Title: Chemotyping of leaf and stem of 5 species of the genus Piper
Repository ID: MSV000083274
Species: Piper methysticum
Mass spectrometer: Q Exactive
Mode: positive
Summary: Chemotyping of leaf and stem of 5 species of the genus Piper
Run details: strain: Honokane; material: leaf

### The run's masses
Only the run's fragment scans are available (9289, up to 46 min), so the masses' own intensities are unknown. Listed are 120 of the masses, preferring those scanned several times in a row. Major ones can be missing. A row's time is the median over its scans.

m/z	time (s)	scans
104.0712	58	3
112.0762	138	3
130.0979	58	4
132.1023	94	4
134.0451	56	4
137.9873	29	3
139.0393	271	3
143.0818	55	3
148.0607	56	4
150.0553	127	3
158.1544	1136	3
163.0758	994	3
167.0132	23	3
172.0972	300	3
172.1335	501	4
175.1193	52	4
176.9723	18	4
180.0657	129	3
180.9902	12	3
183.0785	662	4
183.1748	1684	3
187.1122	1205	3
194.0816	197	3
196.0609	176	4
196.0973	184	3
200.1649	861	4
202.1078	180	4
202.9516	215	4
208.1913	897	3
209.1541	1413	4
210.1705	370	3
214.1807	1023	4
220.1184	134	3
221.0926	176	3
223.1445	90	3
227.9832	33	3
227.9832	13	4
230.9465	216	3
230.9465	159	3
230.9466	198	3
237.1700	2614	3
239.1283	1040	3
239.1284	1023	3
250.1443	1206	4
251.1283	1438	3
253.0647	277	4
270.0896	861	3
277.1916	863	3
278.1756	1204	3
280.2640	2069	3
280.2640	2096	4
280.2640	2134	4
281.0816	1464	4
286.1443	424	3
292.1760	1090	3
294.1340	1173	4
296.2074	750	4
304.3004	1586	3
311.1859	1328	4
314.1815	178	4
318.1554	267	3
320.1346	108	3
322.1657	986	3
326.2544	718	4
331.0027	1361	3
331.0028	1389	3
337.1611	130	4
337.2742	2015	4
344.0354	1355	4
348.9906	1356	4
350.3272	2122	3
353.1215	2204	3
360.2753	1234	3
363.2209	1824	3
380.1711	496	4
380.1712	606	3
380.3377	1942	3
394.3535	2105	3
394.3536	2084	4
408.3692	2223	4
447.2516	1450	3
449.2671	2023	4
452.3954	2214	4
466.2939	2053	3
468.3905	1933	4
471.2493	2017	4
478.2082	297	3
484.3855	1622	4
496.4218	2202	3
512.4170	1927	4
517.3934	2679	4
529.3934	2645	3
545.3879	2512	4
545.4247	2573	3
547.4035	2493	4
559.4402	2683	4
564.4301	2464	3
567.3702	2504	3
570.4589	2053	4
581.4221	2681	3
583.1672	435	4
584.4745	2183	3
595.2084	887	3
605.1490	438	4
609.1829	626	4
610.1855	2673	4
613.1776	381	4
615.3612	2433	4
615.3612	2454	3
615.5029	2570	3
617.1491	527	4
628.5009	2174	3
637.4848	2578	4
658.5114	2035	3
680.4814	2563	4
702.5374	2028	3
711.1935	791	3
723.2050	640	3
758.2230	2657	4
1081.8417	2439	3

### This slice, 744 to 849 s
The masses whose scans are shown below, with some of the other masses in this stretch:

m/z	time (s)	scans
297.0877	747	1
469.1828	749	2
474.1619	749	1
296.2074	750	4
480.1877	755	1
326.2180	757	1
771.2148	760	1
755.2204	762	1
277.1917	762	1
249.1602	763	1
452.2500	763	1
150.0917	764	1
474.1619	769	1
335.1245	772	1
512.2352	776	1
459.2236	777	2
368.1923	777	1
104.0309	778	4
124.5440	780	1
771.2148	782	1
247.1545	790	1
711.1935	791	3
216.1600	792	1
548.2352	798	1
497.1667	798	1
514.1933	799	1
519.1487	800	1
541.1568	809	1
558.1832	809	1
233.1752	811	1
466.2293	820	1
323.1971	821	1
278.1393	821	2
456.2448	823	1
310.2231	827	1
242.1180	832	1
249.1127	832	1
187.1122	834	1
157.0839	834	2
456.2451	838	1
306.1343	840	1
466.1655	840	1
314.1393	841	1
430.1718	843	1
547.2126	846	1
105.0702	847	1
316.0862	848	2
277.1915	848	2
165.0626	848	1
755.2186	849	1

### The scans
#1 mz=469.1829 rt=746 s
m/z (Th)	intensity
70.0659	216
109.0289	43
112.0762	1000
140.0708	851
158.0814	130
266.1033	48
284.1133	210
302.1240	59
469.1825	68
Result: Ranked ion formulas (unconfirmed): C21H29N2O10+, score 0.70. Under C21H29N2O10+: assigned product ions: 302.1240 C13H20NO7+, 284.1133 C13H18NO6+, 266.1033 C13H16NO5+, 158.0814 C7H12NO3+, 140.0708 C7H10NO2+, 112.0762 C6H10NO+, 109.0289 C6H5O2+, 70.0659 C4H8N+. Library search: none.

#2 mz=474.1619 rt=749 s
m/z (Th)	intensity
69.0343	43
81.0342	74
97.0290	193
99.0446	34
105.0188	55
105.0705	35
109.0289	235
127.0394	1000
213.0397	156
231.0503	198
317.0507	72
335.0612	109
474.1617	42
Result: The ion is C20H28NO12+. (p = 1.00).
Fragment ions:
  m/z 474.1617 precursor
  m/z 335.0612 C12H15O11+
  m/z 317.0507 C12H13O10+
  m/z 231.0503 C9H11O7+
  m/z 213.0397 C9H9O6+
  m/z 127.0394 C6H7O3+
  m/z 109.0289 C6H5O2+
  m/z 105.0188 C3H5O4+
  m/z 97.0290 C5H5O2+
  m/z 81.0342 C5H5O+
  m/z 69.0343 C4H5O+

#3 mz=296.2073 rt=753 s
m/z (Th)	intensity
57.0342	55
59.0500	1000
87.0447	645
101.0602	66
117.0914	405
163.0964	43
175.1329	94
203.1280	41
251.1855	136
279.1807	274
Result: Ion C13H30NO6+, likely [M+NH4]+ of C13H26O6; structure open. (p = 1.00).
Ranked candidates for C13H26O6 [M+NH4]+:
  0.09 CC(O)COC(C)COC(C)COC(C)COC=O (in silico)
  0.03 O=COCCCOCCCOCCCOCCCO (in silico)
  0.03 CC(COC(C)COC(C)COC(C)CO)OC=O (in silico)
  0.85 not listed
Fragment ions:
  m/z 279.1807 C13H27O6+ (loss of NH3)
  m/z 251.1855 C12H27O5+ (loss of CH3NO)
  m/z 203.1280 C10H19O4+
  m/z 175.1329 C9H19O3+
  m/z 163.0964 C7H15O4+
  m/z 117.0914 C6H13O2+
  m/z 101.0602 C5H9O2+
  m/z 87.0447 C4H7O2+
  m/z 59.0500 C3H7O+
  m/z 57.0342 C3H5O+

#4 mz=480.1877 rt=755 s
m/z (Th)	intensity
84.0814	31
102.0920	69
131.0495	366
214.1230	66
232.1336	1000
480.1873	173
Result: Ranked ion formulas (unconfirmed): C23H30NO10+, score 0.86. Under C23H30NO10+: assigned ions: 232.1336 C14H18NO2+, 214.1230 C14H16NO+, 131.0495 C9H7O+. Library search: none.

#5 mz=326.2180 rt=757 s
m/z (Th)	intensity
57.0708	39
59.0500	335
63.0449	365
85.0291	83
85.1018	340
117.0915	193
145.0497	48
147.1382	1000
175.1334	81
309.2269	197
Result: Best ion formula, uncertain: C14H32NO7+. (p = 0.74).
Fragment ions:
  m/z 175.1334 C9H19O3+
  m/z 147.1382 C8H19O2+
  m/z 145.0497 C6H9O4+
  m/z 117.0915 C6H13O2+
  m/z 85.1018 C6H13+
  m/z 85.0291 C4H5O2+
  m/z 63.0449 C2H7O2+
  m/z 59.0500 C3H7O+

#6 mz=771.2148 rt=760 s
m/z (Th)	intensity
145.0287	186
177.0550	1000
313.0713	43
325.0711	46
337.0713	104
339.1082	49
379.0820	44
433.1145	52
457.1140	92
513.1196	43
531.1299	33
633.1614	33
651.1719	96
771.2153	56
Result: The ion is C37H39O18+. (p = 1.00).
Fragment ions:
  m/z 771.2153 precursor
  m/z 651.1719 C33H31O14+
  m/z 513.1196 C29H21O9+
  m/z 457.1140 C23H21O10+
  m/z 433.1145 C21H21O10+
  m/z 379.0820 C21H15O7+
  m/z 339.1082 C16H19O8+
  m/z 337.0713 C19H13O6+
  m/z 325.0711 C18H13O6+
  m/z 313.0713 C17H13O6+
  m/z 177.0550 C10H9O3+
  m/z 145.0287 C9H5O2+

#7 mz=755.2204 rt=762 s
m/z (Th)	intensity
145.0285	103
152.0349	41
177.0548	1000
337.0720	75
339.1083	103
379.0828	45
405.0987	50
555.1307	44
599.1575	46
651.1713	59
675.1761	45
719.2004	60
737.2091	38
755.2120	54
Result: Ion C37H39O17+, likely [M+H]+ of C37H38O17; structure open. (p = 0.81).
Fragment ions:
  m/z 755.2120 precursor
  m/z 719.2004 C37H35O15+ (loss of 2 H2O)
  m/z 651.1713 C33H31O14+
  m/z 405.0987 C23H17O7+
  m/z 379.0828 C21H15O7+
  m/z 339.1083 C16H19O8+
  m/z 337.0720 C19H13O6+
  m/z 177.0548 C10H9O3+
  m/z 145.0285 C9H5O2+

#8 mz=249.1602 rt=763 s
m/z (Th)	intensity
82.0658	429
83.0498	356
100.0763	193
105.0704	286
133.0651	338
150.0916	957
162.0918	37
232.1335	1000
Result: The ion is C14H21N2O2+. (p = 0.96).
Fragment ions:
  m/z 232.1335 C14H18NO2+ (loss of NH3)
  m/z 150.0916 C9H12NO+ (loss of C5H9NO)
  m/z 133.0651 C9H9O+
  m/z 105.0704 C8H9+
  m/z 100.0763 C5H10NO+
  m/z 83.0498 C5H7O+
  m/z 82.0658 C5H8N+

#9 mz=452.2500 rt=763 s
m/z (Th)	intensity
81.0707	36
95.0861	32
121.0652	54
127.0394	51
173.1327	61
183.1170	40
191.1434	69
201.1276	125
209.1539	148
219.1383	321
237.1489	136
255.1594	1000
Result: Ion C20H38NO10+, likely [M+NH4]+ of C20H34O10; structure open. (p = 0.96).
Fragment ions:
  m/z 255.1594 C14H23O4+
  m/z 237.1489 C14H21O3+
  m/z 219.1383 C14H19O2+
  m/z 209.1539 C13H21O2+
  m/z 201.1276 C14H17O+
  m/z 191.1434 C13H19O+
  m/z 173.1327 C13H17+
  m/z 127.0394 C6H7O3+
  m/z 121.0652 C8H9O+

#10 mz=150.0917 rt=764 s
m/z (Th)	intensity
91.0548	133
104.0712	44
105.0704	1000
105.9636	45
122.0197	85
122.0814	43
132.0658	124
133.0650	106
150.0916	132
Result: The ion is C9H12NO+. (p = 1.00).
Fragment ions:
  m/z 150.0916 precursor
  m/z 133.0650 C9H9O+ (loss of NH3)
  m/z 105.0704 C8H9+ (loss of CH3NO)
  m/z 91.0548 C7H7+ (loss of C2H5NO)

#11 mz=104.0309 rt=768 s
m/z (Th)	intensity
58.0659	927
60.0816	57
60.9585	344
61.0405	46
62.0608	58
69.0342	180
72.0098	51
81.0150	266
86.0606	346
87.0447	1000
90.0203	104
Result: Formula: undetermined. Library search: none.

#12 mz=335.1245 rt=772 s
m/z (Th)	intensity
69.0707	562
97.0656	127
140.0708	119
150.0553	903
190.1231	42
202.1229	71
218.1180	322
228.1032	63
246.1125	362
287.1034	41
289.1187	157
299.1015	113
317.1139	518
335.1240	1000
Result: The ion is C16H19N2O6+. (p = 0.95).
Fragment ions:
  m/z 335.1240 precursor
  m/z 317.1139 C16H17N2O5+ (loss of H2O)
  m/z 289.1187 C15H17N2O4+ (loss of CH2O2)
  m/z 287.1034 C15H15N2O4+ (loss of CH4O2)
  m/z 246.1125 C14H16NO3+ (loss of C2H3NO3)
  m/z 228.1032 C14H14NO2+
  m/z 218.1180 C13H16NO2+
  m/z 202.1229 C13H16NO+
  m/z 190.1231 C12H16NO+
  m/z 150.0553 C8H8NO2+
  m/z 140.0708 C7H10NO2+
  m/z 97.0656 C6H9O+
  m/z 69.0707 C5H9+

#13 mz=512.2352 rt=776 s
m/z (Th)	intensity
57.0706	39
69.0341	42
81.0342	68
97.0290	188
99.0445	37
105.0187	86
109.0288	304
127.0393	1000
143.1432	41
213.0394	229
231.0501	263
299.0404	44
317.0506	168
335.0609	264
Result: Ion C21H38NO13+, likely [M+NH4]+ of C21H34O13; structure open. (p = 0.95).
Fragment ions:
  m/z 231.0501 C9H11O7+
  m/z 213.0394 C9H9O6+
  m/z 143.1432 C9H19O+
  m/z 127.0393 C6H7O3+
  m/z 109.0288 C6H5O2+
  m/z 105.0187 C3H5O4+
  m/z 97.0290 C5H5O2+
  m/z 81.0342 C5H5O+
  m/z 69.0341 C4H5O+

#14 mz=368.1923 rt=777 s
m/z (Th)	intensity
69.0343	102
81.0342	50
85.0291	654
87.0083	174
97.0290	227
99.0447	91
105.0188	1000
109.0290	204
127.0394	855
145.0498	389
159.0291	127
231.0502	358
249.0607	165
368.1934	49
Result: Ion C15H30NO9+, likely [M+NH4]+ of C15H26O9; structure open. (p = 1.00). Likely class: Fatty Acyls.
Ranked candidates for C15H26O9 [M+NH4]+:
  0.18 CCCCCCOC1OC(COC(=O)CC(=O)O)C(O)C(O)C1O (in silico)
  0.82 not listed
Fragment ions:
  m/z 368.1934 precursor
  m/z 159.0291 C6H7O5+
  m/z 145.0498 C6H9O4+
  m/z 127.0394 C6H7O3+
  m/z 109.0290 C6H5O2+
  m/z 105.0188 C3H5O4+
  m/z 99.0447 C5H7O2+
  m/z 97.0290 C5H5O2+
  m/z 87.0083 C3H3O3+
  m/z 85.0291 C4H5O2+
  m/z 81.0342 C5H5O+
  m/z 69.0343 C4H5O+

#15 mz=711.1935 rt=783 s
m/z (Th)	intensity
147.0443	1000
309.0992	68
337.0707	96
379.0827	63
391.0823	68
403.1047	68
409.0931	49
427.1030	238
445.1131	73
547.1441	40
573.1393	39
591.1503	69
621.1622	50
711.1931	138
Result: Ion C35H35O16+, likely [M+H]+ of C35H34O16; structure open. (p = 0.99).
Fragment ions:
  m/z 711.1931 precursor
  m/z 621.1622 C32H29O13+ (loss of C3H6O3)
  m/z 591.1503 C31H27O12+
  m/z 445.1131 C22H21O10+
  m/z 427.1030 C22H19O9+
  m/z 409.0931 C22H17O8+
  m/z 391.0823 C22H15O7+
  m/z 379.0827 C21H15O7+
  m/z 337.0707 C19H13O6+
  m/z 147.0443 C9H7O2+

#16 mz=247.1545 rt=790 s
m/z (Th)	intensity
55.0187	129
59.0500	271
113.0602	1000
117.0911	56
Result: Ion C12H23O5+, likely [M+H]+ of C12H22O5; structure open. (p = 0.99).
Fragment ions:
  m/z 117.0911 C6H13O2+
  m/z 113.0602 C6H9O2+
  m/z 59.0500 C3H7O+
  m/z 55.0187 C3H3O+

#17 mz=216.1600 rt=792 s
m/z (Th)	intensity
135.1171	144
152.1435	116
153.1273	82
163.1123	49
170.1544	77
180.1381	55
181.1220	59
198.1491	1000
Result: Ion C11H22NO3+, likely [M+H]+ of C11H21NO3; structure open. (p = 0.98).
Ranked candidates for C11H21NO3 [M+H]+:
  0.19 11-amino-11-oxoundecanoic acid, NC(=O)CCCCCCCCCC(=O)O (in silico)
  0.03 11-amino-2-oxoundecanoic acid, NCCCCCCCCCC(=O)C(=O)O
  0.78 not listed
Fragment ions:
  m/z 198.1491 C11H20NO2+ (loss of H2O)
  m/z 181.1220 C11H17O2+ (loss of H2O + NH3)
  m/z 180.1381 C11H18NO+ (loss of 2 H2O)
  m/z 170.1544 C10H20NO+ (loss of CH2O2)
  m/z 163.1123 C11H15O+ (loss of 2 H2O + NH3)
  m/z 153.1273 C10H17O+ (loss of CH5NO2)
  m/z 152.1435 C10H18N+ (loss of CH2O2 + H2O)
  m/z 135.1171 C10H15+

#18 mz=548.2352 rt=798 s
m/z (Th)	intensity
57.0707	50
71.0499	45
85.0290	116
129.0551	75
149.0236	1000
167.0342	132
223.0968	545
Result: Ion C24H38NO13+, likely [M+NH4]+ of C24H34O13; structure open. (p = 0.99).
Fragment ions:
  m/z 223.0968 C12H15O4+
  m/z 167.0342 C8H7O4+
  m/z 149.0236 C8H5O3+
  m/z 129.0551 C6H9O3+
  m/z 85.0290 C4H5O2+
  m/z 71.0499 C4H7O+
  m/z 57.0707 C4H9+

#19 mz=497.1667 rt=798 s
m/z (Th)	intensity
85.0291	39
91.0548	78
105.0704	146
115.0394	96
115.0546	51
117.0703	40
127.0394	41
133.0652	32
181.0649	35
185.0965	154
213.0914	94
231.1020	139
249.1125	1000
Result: The ion is C23H29O12+. (p = 0.97).
Fragment ions:
  m/z 249.1125 C14H17O4+
  m/z 231.1020 C14H15O3+
  m/z 213.0914 C14H13O2+
  m/z 185.0965 C13H13O+
  m/z 127.0394 C6H7O3+
  m/z 115.0546 C9H7+
  m/z 115.0394 C5H7O3+
  m/z 105.0704 C8H9+
  m/z 91.0548 C7H7+

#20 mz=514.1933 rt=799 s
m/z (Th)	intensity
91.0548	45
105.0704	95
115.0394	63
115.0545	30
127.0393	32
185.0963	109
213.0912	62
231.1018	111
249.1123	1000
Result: Best ion formula, uncertain: C23H32NO12+. (p = 0.77).
Fragment ions:
  m/z 249.1123 C14H17O4+
  m/z 231.1018 C14H15O3+
  m/z 213.0912 C14H13O2+
  m/z 185.0963 C13H13O+
  m/z 115.0394 C5H7O3+
  m/z 105.0704 C8H9+
  m/z 91.0548 C7H7+

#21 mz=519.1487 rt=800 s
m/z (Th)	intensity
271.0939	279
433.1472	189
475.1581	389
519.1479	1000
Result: Best ion formula, uncertain: C23H28NaO12+. (p = 0.75).
Fragment ions:
  m/z 519.1479 precursor
  m/z 475.1581 C22H28NaO10+ (loss of CO2)
  m/z 433.1472 C20H26NaO9+ (loss of C3H2O3)
  m/z 271.0939 C14H16NaO4+

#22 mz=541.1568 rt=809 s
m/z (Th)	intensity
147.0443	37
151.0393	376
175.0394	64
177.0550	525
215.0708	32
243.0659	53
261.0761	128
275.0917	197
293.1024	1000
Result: Best ion formula, uncertain: C24H29O14+. (p = 0.77).
Fragment ions:
  m/z 293.1024 C15H17O6+
  m/z 275.0917 C15H15O5+
  m/z 261.0761 C14H13O5+
  m/z 243.0659 C14H11O4+
  m/z 177.0550 C10H9O3+
  m/z 175.0394 C10H7O3+
  m/z 151.0393 C8H7O3+

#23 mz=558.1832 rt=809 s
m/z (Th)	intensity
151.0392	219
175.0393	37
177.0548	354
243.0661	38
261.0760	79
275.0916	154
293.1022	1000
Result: Ion C24H32NO14+, likely [M+NH4]+ of C24H28O14; structure open. (p = 0.75).
Fragment ions:
  m/z 293.1022 C15H17O6+
  m/z 275.0916 C15H15O5+
  m/z 261.0760 C14H13O5+
  m/z 177.0548 C10H9O3+
  m/z 151.0392 C8H7O3+

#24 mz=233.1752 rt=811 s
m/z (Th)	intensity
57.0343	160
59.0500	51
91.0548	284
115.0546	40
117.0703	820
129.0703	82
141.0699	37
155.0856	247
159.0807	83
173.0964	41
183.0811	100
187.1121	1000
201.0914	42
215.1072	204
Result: The ion is C12H25O4+. A better scan would help confirm this.

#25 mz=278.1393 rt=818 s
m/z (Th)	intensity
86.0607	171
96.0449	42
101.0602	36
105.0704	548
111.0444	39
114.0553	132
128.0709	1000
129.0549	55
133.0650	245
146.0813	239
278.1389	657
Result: The ion is C15H20NO4+. (p = 1.00).
Fragment ions:
  m/z 278.1389 precursor
  m/z 146.0813 C6H12NO3+
  m/z 133.0650 C9H9O+
  m/z 129.0549 C6H9O3+
  m/z 128.0709 C6H10NO2+
  m/z 114.0553 C5H8NO2+
  m/z 105.0704 C8H9+
  m/z 96.0449 C5H6NO+
  m/z 86.0607 C4H8NO+

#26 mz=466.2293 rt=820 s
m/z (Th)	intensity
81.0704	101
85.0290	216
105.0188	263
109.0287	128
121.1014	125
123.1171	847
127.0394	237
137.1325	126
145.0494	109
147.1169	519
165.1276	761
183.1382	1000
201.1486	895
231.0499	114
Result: Ion C20H36NO11+, likely [M+NH4]+ of C20H32O11; structure open. (p = 0.98).
Fragment ions:
  m/z 231.0499 C9H11O7+
  m/z 201.1486 C11H21O3+
  m/z 183.1382 C11H19O2+
  m/z 165.1276 C11H17O+
  m/z 147.1169 C11H15+
  m/z 145.0494 C6H9O4+
  m/z 137.1325 C10H17+
  m/z 127.0394 C6H7O3+
  m/z 123.1171 C9H15+
  m/z 121.1014 C9H13+
  m/z 109.0287 C6H5O2+
  m/z 105.0188 C3H5O4+
  m/z 85.0290 C4H5O2+
  m/z 81.0704 C6H9+

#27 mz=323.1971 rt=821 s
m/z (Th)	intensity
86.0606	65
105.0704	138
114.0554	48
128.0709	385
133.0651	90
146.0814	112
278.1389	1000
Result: Best ion formula, uncertain: C17H27N2O4+. (p = 0.65).
Fragment ions:
  m/z 278.1389 C15H20NO4+ (loss of C2H7N)
  m/z 146.0814 C6H12NO3+
  m/z 133.0651 C9H9O+
  m/z 128.0709 C6H10NO2+
  m/z 114.0554 C5H8NO2+
  m/z 105.0704 C8H9+
  m/z 86.0606 C4H8NO+

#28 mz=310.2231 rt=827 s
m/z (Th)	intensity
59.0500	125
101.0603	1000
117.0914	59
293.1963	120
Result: Ion C14H32NO6+, likely [M+NH4]+ of C14H28O6; structure open. (p = 0.99).
Fragment ions:
  m/z 293.1963 C14H29O6+ (loss of NH3)
  m/z 117.0914 C6H13O2+
  m/z 101.0603 C5H9O2+
  m/z 59.0500 C3H7O+

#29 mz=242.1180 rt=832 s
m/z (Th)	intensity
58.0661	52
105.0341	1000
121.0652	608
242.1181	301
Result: The ion is C15H16NO2+. (p = 0.99).
Fragment ions:
  m/z 242.1181 precursor
  m/z 121.0652 C8H9O+
  m/z 105.0341 C7H5O+
  m/z 58.0661 C3H8N+

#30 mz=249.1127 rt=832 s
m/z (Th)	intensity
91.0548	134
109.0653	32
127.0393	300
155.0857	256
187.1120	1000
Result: Ion C14H17O4+, likely [M+H]+ of C14H16O4; structure open. (p = 0.88).
Ranked candidates for C14H16O4 [M+H]+:
  0.18 COC1=CC(=O)OC(CC(O)c2ccccc2)C1
  0.15 COC1=CC(=O)OC(CCc2ccccc2)C1O
  0.67 not listed
Fragment ions:
  m/z 187.1120 C13H15O+ (loss of CH2O3)
  m/z 155.0857 C12H11+ (loss of C2H6O4)
  m/z 127.0393 C6H7O3+
  m/z 91.0548 C7H7+

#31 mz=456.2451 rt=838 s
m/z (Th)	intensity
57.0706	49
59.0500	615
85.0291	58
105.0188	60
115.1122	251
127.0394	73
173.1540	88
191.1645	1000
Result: Ion C19H38NO11+, likely [M+NH4]+ of C19H34O11; structure open. (p = 0.98). Likely class: Fatty Acyls.
Fragment ions:
  m/z 191.1645 C10H23O3+
  m/z 173.1540 C10H21O2+
  m/z 127.0394 C6H7O3+
  m/z 115.1122 C7H15O+
  m/z 105.0188 C3H5O4+
  m/z 85.0291 C4H5O2+
  m/z 59.0500 C3H7O+
  m/z 57.0706 C4H9+

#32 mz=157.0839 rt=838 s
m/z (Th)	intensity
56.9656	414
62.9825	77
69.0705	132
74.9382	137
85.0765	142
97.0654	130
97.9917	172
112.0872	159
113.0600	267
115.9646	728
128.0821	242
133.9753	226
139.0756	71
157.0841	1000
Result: The ion is C6H14NaO3+. This ion alone may not settle the call.

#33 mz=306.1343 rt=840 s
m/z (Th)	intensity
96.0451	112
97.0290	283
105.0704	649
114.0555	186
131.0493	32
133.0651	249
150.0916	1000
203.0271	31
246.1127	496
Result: Ion C16H20NO5+, likely [M+H]+ of C16H19NO5; structure open. (p = 0.73).
Fragment ions:
  m/z 246.1127 C14H16NO3+ (loss of C2H4O2)
  m/z 150.0916 C9H12NO+
  m/z 133.0651 C9H9O+
  m/z 114.0555 C5H8NO2+
  m/z 105.0704 C8H9+
  m/z 97.0290 C5H5O2+
  m/z 96.0451 C5H6NO+

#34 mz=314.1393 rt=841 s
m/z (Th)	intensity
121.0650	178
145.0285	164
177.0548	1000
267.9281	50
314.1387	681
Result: The ion is C18H20NO4+. (p = 1.00).
Fragment ions:
  m/z 314.1387 precursor
  m/z 177.0548 C10H9O3+
  m/z 145.0285 C9H5O2+
  m/z 121.0650 C8H9O+

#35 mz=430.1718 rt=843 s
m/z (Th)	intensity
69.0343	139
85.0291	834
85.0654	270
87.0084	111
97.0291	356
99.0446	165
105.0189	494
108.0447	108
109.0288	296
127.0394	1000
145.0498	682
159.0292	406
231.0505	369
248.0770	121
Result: Ion C19H28NO10+, likely [M+NH4]+ of C19H24O10; structure open. (p = 0.97).
Ranked candidates for C19H24O10 [M+NH4]+:
  0.26 C=CCc1ccc(OC2OC(COC(=O)CC(=O)O)C(O)C(O)C2O)c(OC)c1
  0.74 not listed
Fragment ions:
  m/z 248.0770 C9H14NO7+
  m/z 231.0505 C9H11O7+
  m/z 159.0292 C6H7O5+
  m/z 145.0498 C6H9O4+
  m/z 127.0394 C6H7O3+
  m/z 109.0288 C6H5O2+
  m/z 105.0189 C3H5O4+
  m/z 99.0446 C5H7O2+
  m/z 97.0291 C5H5O2+
  m/z 87.0084 C3H3O3+
  m/z 85.0654 C5H9O+
  m/z 85.0291 C4H5O2+
  m/z 69.0343 C4H5O+

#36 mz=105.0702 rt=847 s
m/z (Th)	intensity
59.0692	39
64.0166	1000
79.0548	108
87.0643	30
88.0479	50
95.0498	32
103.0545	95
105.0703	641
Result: Best ion formula, uncertain: C8H9+. Possibly formed in the source. Much of the strong signal is not assigned to this ion.

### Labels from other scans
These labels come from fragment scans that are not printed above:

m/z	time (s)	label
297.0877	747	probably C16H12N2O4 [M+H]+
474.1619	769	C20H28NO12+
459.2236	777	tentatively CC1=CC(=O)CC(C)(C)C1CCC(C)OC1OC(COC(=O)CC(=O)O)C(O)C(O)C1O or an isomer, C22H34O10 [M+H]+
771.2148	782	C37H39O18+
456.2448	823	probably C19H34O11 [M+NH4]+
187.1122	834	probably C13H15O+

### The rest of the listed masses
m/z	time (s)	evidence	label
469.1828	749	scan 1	unknown
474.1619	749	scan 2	C20H28NO12+
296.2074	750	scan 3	probably C13H26O6 [M+NH4]+
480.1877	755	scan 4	unknown
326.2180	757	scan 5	tentatively C14H32NO7+
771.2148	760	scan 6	C37H39O18+
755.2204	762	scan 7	probably C37H38O17 [M+H]+
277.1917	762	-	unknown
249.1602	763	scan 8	C14H21N2O2+
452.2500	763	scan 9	probably C20H34O10 [M+NH4]+
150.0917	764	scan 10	C9H12NO+
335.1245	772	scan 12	C16H19N2O6+
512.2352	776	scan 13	probably C21H34O13 [M+NH4]+
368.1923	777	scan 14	probably C15H26O9 [M+NH4]+
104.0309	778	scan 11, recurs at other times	unknown (perhaps background, or a peak's tail)
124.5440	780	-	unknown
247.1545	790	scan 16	probably C12H22O5 [M+H]+
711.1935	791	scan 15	probably C35H34O16 [M+H]+
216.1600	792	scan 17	probably C11H21NO3 [M+H]+
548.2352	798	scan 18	probably C24H34O13 [M+NH4]+
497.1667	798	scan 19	C23H29O12+
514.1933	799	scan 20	tentatively C23H32NO12+
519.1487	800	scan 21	tentatively C23H28NaO12+
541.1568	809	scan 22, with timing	probably [M+H]+ of the molecule that gives 558.1832 (C24H28O14)
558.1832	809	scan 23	probably C24H28O14 [M+NH4]+
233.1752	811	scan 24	probably C12H25O4+
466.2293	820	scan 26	probably C20H32O11 [M+NH4]+
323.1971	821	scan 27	tentatively C17H27N2O4+
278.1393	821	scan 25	C15H20NO4+
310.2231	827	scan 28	probably C14H28O6 [M+NH4]+
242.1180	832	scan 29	C15H16NO2+
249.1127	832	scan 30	probably C14H16O4 [M+H]+
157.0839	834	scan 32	probably C6H14NaO3+
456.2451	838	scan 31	probably C19H34O11 [M+NH4]+
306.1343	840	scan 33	probably C16H19NO5 [M+H]+
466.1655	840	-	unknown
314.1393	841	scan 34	C18H20NO4+
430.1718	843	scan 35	probably C19H24O10 [M+NH4]+
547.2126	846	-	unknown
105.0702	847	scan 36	tentatively C8H9+ (the spectrum may be mixed)
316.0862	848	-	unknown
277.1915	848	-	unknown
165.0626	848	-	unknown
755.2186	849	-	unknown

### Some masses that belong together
- At 809 s, 2 masses probably come from one molecule, C24H28O14: 558.1832 [M+NH4]+ and 541.1568 [M+H]+.